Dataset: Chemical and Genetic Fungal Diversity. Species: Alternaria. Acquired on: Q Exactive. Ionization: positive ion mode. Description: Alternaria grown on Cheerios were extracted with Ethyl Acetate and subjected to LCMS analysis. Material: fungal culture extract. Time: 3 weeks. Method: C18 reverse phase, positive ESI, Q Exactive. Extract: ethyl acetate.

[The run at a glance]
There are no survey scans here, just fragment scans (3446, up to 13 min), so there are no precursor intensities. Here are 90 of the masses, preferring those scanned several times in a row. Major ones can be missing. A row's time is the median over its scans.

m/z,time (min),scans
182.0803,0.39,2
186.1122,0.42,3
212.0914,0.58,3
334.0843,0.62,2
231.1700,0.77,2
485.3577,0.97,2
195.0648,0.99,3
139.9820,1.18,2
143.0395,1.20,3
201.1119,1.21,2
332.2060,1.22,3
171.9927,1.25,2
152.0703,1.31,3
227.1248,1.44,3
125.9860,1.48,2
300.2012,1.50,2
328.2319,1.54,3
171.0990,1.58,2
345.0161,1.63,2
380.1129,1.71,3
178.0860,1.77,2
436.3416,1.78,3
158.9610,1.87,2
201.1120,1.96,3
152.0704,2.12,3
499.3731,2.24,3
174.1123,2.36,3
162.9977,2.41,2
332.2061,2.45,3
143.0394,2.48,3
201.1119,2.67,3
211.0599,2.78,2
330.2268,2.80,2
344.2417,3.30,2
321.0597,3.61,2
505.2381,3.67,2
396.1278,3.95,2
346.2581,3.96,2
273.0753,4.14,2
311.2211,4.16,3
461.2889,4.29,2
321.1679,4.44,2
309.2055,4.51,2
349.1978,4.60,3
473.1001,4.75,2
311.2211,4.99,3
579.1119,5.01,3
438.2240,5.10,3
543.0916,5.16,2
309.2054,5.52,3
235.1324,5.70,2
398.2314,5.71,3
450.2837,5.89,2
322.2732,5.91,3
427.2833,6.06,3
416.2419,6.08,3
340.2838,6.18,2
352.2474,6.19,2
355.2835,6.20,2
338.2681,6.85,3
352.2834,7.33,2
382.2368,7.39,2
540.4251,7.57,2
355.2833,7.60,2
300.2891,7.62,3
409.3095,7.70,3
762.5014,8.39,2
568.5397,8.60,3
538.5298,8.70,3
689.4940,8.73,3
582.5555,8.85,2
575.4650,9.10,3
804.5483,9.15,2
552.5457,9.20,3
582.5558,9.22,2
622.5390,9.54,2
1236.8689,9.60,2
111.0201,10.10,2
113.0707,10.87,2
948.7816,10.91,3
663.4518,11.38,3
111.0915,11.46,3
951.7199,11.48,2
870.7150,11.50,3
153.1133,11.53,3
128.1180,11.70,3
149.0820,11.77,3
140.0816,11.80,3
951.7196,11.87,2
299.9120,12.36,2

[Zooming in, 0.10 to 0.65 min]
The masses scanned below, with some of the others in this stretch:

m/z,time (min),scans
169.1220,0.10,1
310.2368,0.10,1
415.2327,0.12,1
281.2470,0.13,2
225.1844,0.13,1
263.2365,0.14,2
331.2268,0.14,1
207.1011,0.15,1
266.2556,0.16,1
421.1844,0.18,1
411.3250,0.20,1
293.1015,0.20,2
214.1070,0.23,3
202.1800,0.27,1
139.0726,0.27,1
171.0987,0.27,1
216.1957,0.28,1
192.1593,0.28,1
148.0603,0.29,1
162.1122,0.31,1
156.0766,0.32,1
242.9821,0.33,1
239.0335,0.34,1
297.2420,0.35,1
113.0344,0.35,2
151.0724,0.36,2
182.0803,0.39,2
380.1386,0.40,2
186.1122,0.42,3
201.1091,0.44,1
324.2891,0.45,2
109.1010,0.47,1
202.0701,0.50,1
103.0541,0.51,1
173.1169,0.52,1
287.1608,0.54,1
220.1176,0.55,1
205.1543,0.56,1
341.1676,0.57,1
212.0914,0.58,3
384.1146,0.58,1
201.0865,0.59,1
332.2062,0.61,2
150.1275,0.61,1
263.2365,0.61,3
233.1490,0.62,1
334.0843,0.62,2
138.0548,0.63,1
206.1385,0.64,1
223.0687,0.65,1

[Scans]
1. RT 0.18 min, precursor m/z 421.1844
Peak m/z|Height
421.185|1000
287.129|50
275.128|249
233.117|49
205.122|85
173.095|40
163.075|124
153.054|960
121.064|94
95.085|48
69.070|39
Fragment formulas: 275.128 C16H19O4+, 153.054 C8H9O3+. Ion C22H29O8+, likely [M+H]+ of C22H28O8; structure open.
Possible structures for C22H28O8 [M+H]+ (probability):
- Aspertetranone C, Cc1oc(=O)c2c(c1C)OC1(C)C(C2)C(C)C2(O)CC(=O)C(C)(C)C(=O)C2(O)C1O 8%
- Emerone A, Cc1oc(=O)c2c(c1C)OC1(C)C(O)C(=O)C3(O)C(C)(C)C(=O)CC3(O)C(C)C1C2 7%
- not listed 85%

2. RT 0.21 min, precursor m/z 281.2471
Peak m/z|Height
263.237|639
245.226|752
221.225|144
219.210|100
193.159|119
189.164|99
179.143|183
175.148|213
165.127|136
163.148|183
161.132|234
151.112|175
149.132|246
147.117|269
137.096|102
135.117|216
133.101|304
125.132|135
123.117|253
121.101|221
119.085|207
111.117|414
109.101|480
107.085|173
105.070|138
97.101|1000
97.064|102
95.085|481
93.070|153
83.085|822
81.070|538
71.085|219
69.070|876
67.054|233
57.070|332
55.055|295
Assigned ions: 97.101 C7H13+, 83.085 C6H11+, 69.070 C5H9+. Ion formula C18H33O2+; adduct and structure open. Likely class: Fatty Acyls.

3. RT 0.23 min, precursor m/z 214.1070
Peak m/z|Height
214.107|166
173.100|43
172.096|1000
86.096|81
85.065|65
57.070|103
Ion formula C10H16NO4+; adduct and structure open. May be an in-source fragment.

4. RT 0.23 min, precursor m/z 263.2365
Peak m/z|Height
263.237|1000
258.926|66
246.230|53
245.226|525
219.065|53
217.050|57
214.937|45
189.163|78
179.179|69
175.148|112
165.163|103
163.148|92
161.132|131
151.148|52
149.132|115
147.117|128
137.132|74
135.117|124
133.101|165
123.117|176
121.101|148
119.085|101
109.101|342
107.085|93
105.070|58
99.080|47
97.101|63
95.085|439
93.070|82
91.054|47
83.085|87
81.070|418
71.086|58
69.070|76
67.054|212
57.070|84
Peaks explained: 245.226 C18H29+, 95.085 C7H11+. Ion formula C18H31O+; adduct and structure open. Likely class: Fatty Acyls.

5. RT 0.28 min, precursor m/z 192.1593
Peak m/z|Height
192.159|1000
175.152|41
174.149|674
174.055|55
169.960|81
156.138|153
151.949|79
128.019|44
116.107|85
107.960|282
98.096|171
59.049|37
Ion C9H22NO3+, likely [M+H]+ of C9H21NO3; structure open.
Possible structures for C9H21NO3 [M+H]+ (probability):
- Triisopropanolamine, CC(O)CN(CC(C)O)CC(C)O 42%
- 1-[2-hydroxypropan-2-yl(1-hydroxypropyl)amino]propan-1-ol, CCC(O)N(C(O)CC)C(C)(C)O 5%
- not listed 53%

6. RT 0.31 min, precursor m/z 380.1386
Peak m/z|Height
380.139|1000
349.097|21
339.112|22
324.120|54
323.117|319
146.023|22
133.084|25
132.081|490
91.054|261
Putatively Benzomalvin B (C24H17N3O2, [M+H]+): CN1C(=O)c2ccccc2-n2c(nc3ccccc3c2=O)C1=Cc1ccccc1. Compound class: Pyrimidodiazepines.

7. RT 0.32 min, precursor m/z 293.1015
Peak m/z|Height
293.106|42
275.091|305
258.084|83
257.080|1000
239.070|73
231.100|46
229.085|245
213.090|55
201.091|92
Peaks explained: 275.091 C15H15O5+, 257.080 C15H13O4+. [M+H]+ of C15H16O6. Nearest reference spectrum Altenuene, COc1cc(O)c2c(c1)C1=CC(O)C(O)CC1(C)OC2=O; the fit is partial, so an isomer is as likely. (Organoheterocyclic compounds / Benzopyrans)

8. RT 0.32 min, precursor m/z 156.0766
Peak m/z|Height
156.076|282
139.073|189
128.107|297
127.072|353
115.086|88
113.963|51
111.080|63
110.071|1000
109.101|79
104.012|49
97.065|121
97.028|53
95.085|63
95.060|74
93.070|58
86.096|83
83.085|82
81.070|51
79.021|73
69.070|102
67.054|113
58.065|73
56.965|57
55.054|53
Assigned product ions: 110.071 C5H8N3+, 95.060 C5H7N2+, 69.070 C5H9+, 67.054 C5H7+. Ion C6H10N3O2+, likely [M+H]+ of C6H9N3O2; structure open.
Possible structures for C6H9N3O2 [M+H]+ (probability):
- histidine, NC(Cc1c[nH]cn1)C(=O)O 47%
- not listed 53%

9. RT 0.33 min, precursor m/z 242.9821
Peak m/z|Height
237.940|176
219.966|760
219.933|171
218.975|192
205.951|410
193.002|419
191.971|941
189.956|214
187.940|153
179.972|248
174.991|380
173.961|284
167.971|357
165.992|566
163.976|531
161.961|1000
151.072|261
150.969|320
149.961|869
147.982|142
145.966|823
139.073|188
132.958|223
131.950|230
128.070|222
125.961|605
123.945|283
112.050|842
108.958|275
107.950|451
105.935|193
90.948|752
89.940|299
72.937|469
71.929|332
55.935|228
Likely inorganic or metal-containing ion.

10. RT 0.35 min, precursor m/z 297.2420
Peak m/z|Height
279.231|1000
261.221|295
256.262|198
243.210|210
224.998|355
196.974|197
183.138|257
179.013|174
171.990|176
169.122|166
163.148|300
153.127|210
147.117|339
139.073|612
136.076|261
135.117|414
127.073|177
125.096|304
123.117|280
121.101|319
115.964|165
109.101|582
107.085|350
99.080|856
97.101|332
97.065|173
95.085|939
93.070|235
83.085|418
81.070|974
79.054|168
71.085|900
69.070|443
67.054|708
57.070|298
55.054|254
Ion formula C18H33O3+; adduct and structure open.

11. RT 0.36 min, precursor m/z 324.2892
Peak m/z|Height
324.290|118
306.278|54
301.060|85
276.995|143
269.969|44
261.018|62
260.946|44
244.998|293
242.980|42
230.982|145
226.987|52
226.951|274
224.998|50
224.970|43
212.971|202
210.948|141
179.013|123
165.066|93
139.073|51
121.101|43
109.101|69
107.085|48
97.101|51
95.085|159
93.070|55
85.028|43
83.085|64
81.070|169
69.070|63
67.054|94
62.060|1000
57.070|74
Fragments: 109.101 C8H13+, 95.085 C7H11+, 81.070 C6H9+, 67.054 C5H7+, 62.060 C2H8NO+, 57.070 C4H9+. NAE 18:2, C20H37NO2, [M+H]+; N-acylethanolamine by its class-specific fragments.

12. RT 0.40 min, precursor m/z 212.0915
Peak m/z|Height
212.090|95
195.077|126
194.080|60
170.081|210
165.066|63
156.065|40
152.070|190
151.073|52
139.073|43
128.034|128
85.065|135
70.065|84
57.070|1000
Ion formula C10H14NO4+; adduct and structure open.

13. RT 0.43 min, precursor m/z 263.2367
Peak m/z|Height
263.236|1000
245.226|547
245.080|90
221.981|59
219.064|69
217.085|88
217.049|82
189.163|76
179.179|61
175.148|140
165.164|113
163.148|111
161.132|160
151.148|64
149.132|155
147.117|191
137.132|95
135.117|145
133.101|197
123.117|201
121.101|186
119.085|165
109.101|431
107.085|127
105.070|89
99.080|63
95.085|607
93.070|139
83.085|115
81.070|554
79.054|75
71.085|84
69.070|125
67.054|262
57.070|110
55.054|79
Assigned ions: 245.226 C18H29+, 95.085 C7H11+, 81.070 C6H9+. Ion formula C18H31O+; adduct and structure open. Likely class: Fatty Acyls.

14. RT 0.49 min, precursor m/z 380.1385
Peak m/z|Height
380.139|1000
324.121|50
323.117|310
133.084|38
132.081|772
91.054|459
[M+H]+ of Benzomalvin B (C24H17N3O2); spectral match. CN1C(=O)c2ccccc2-n2c(nc3ccccc3c2=O)C1=Cc1ccccc1. Belongs to Organoheterocyclic compounds > Pyrimidodiazepines.

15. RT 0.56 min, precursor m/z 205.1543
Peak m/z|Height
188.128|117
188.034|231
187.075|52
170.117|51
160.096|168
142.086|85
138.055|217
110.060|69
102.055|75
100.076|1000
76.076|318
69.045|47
Ion formula C9H21N2O3+; adduct and structure open.
Possible structures for C9H20N2O3 [M+H]+ (probability):
- N-(3-aminopropyl)-2,4-dihydroxy-3,3-dimethylbutanamide, CC(C)(CO)C(O)C(=O)NCCCN 10%
- not listed 90%

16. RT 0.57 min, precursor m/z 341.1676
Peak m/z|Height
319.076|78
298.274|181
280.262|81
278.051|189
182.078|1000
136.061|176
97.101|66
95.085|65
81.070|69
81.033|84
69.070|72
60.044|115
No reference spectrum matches. Formula: undetermined. By mass alone: 136.061 C5H6N5+, 81.070 C6H9+, 81.033 C5H5O+, 69.070 C5H9+, 60.044 C2H6NO+. Commonly read as 136.061 (protonated adenine), though other structures fit.

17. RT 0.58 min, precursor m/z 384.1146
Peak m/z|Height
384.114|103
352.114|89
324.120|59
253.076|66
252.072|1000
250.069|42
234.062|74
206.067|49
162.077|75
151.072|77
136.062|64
The precursor loses C5H8O4 (an anhydropentose) to 252.072. Diagnostic: 136.062 protonated adenine. S-N6-succinyladenosine, C14H17N5O8, [M+H]+, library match (level 2). SMILES O=C(O)CC(Nc1ncnc2c1ncn2C1OC(CO)C(O)C1O)C(=O)O. Belongs to Nucleosides, nucleotides, and analogues / Purine nucleosides.

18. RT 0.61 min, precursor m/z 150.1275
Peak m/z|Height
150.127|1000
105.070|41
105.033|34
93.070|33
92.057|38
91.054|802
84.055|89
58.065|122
Fragments: 105.070 C8H9+, 93.070 C7H9+, 91.054 C7H7+, 58.065 C3H8N+. Tentatively Benzyltrimethylammonium, C[N+](C)(C)Cc1ccccc1 (C10H16N, [M]+). Likely class: Benzene and substituted derivatives.
Possible structures for C10H16N [M]+ (probability):
- Benzyltrimethylammonium, C[N+](C)(C)Cc1ccccc1 60%
- not listed 40%

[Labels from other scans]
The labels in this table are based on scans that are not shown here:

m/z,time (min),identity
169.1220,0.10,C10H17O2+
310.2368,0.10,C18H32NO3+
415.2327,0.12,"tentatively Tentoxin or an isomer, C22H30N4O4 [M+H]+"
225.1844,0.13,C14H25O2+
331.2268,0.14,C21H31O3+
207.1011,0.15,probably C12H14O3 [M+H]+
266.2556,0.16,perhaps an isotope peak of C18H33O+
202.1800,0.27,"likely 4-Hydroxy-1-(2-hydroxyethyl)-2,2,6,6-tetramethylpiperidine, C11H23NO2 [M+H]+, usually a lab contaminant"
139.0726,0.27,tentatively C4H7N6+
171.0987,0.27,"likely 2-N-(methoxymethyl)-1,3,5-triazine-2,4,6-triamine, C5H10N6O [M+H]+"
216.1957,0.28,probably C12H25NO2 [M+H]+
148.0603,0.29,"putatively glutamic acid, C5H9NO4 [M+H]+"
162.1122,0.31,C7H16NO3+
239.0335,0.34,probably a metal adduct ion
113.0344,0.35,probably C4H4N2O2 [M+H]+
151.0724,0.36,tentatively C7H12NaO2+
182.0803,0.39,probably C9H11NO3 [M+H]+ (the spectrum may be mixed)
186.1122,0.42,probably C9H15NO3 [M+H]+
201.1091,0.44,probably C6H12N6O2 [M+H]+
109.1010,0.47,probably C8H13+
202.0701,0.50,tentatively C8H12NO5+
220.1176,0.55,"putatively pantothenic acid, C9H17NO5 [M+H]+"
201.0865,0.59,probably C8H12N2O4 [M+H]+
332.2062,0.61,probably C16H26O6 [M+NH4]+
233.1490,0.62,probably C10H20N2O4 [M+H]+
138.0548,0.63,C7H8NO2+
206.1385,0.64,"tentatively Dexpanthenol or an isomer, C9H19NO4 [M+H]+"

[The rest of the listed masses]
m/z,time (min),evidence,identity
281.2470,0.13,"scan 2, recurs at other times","C18H33O2+ (perhaps background, or a peak's tail)"
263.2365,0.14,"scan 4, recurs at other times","C18H31O+ (perhaps background, or a peak's tail)"
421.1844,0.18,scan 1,probably C22H28O8 [M+H]+
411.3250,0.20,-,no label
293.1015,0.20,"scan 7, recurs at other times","tentatively Altenuene or an isomer, C15H16O6 [M+H]+ (perhaps background, or a peak's tail)"
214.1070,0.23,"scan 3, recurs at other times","C10H16NO4+ (perhaps background, or a peak's tail)"
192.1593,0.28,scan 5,probably C9H21NO3 [M+H]+
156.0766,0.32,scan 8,probably C6H9N3O2 [M+H]+
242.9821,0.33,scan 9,probably an inorganic or metal-containing ion
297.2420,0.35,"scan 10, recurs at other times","C18H33O3+ (perhaps background, or a peak's tail)"
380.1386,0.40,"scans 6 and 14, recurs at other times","putatively Benzomalvin B, C24H17N3O2 [M+H]+ (perhaps background, or a peak's tail)"
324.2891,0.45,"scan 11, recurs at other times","NAE 18:2, C20H37NO2 [M+H]+ (perhaps background, or a peak's tail)"
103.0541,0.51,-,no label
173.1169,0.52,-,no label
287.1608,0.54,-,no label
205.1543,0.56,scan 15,C9H21N2O3+
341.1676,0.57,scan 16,no label
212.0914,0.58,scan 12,C10H14NO4+
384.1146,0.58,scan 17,"putatively S-N6-succinyladenosine, C14H17N5O8 [M+H]+"
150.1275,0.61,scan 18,"tentatively Benzyltrimethylammonium, C10H16N [M]+, usually a lab contaminant"
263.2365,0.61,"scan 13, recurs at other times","C18H31O+ (perhaps background, or a peak's tail)"
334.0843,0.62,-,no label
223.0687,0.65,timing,probably [M+Na]+ of the molecule that gives 201.0865 (C8H12N2O4)

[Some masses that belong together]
- At 0.59 min, 2 masses probably come from one molecule, C8H12N2O4: 201.0865 [M+H]+ and 223.0687 [M+Na]+.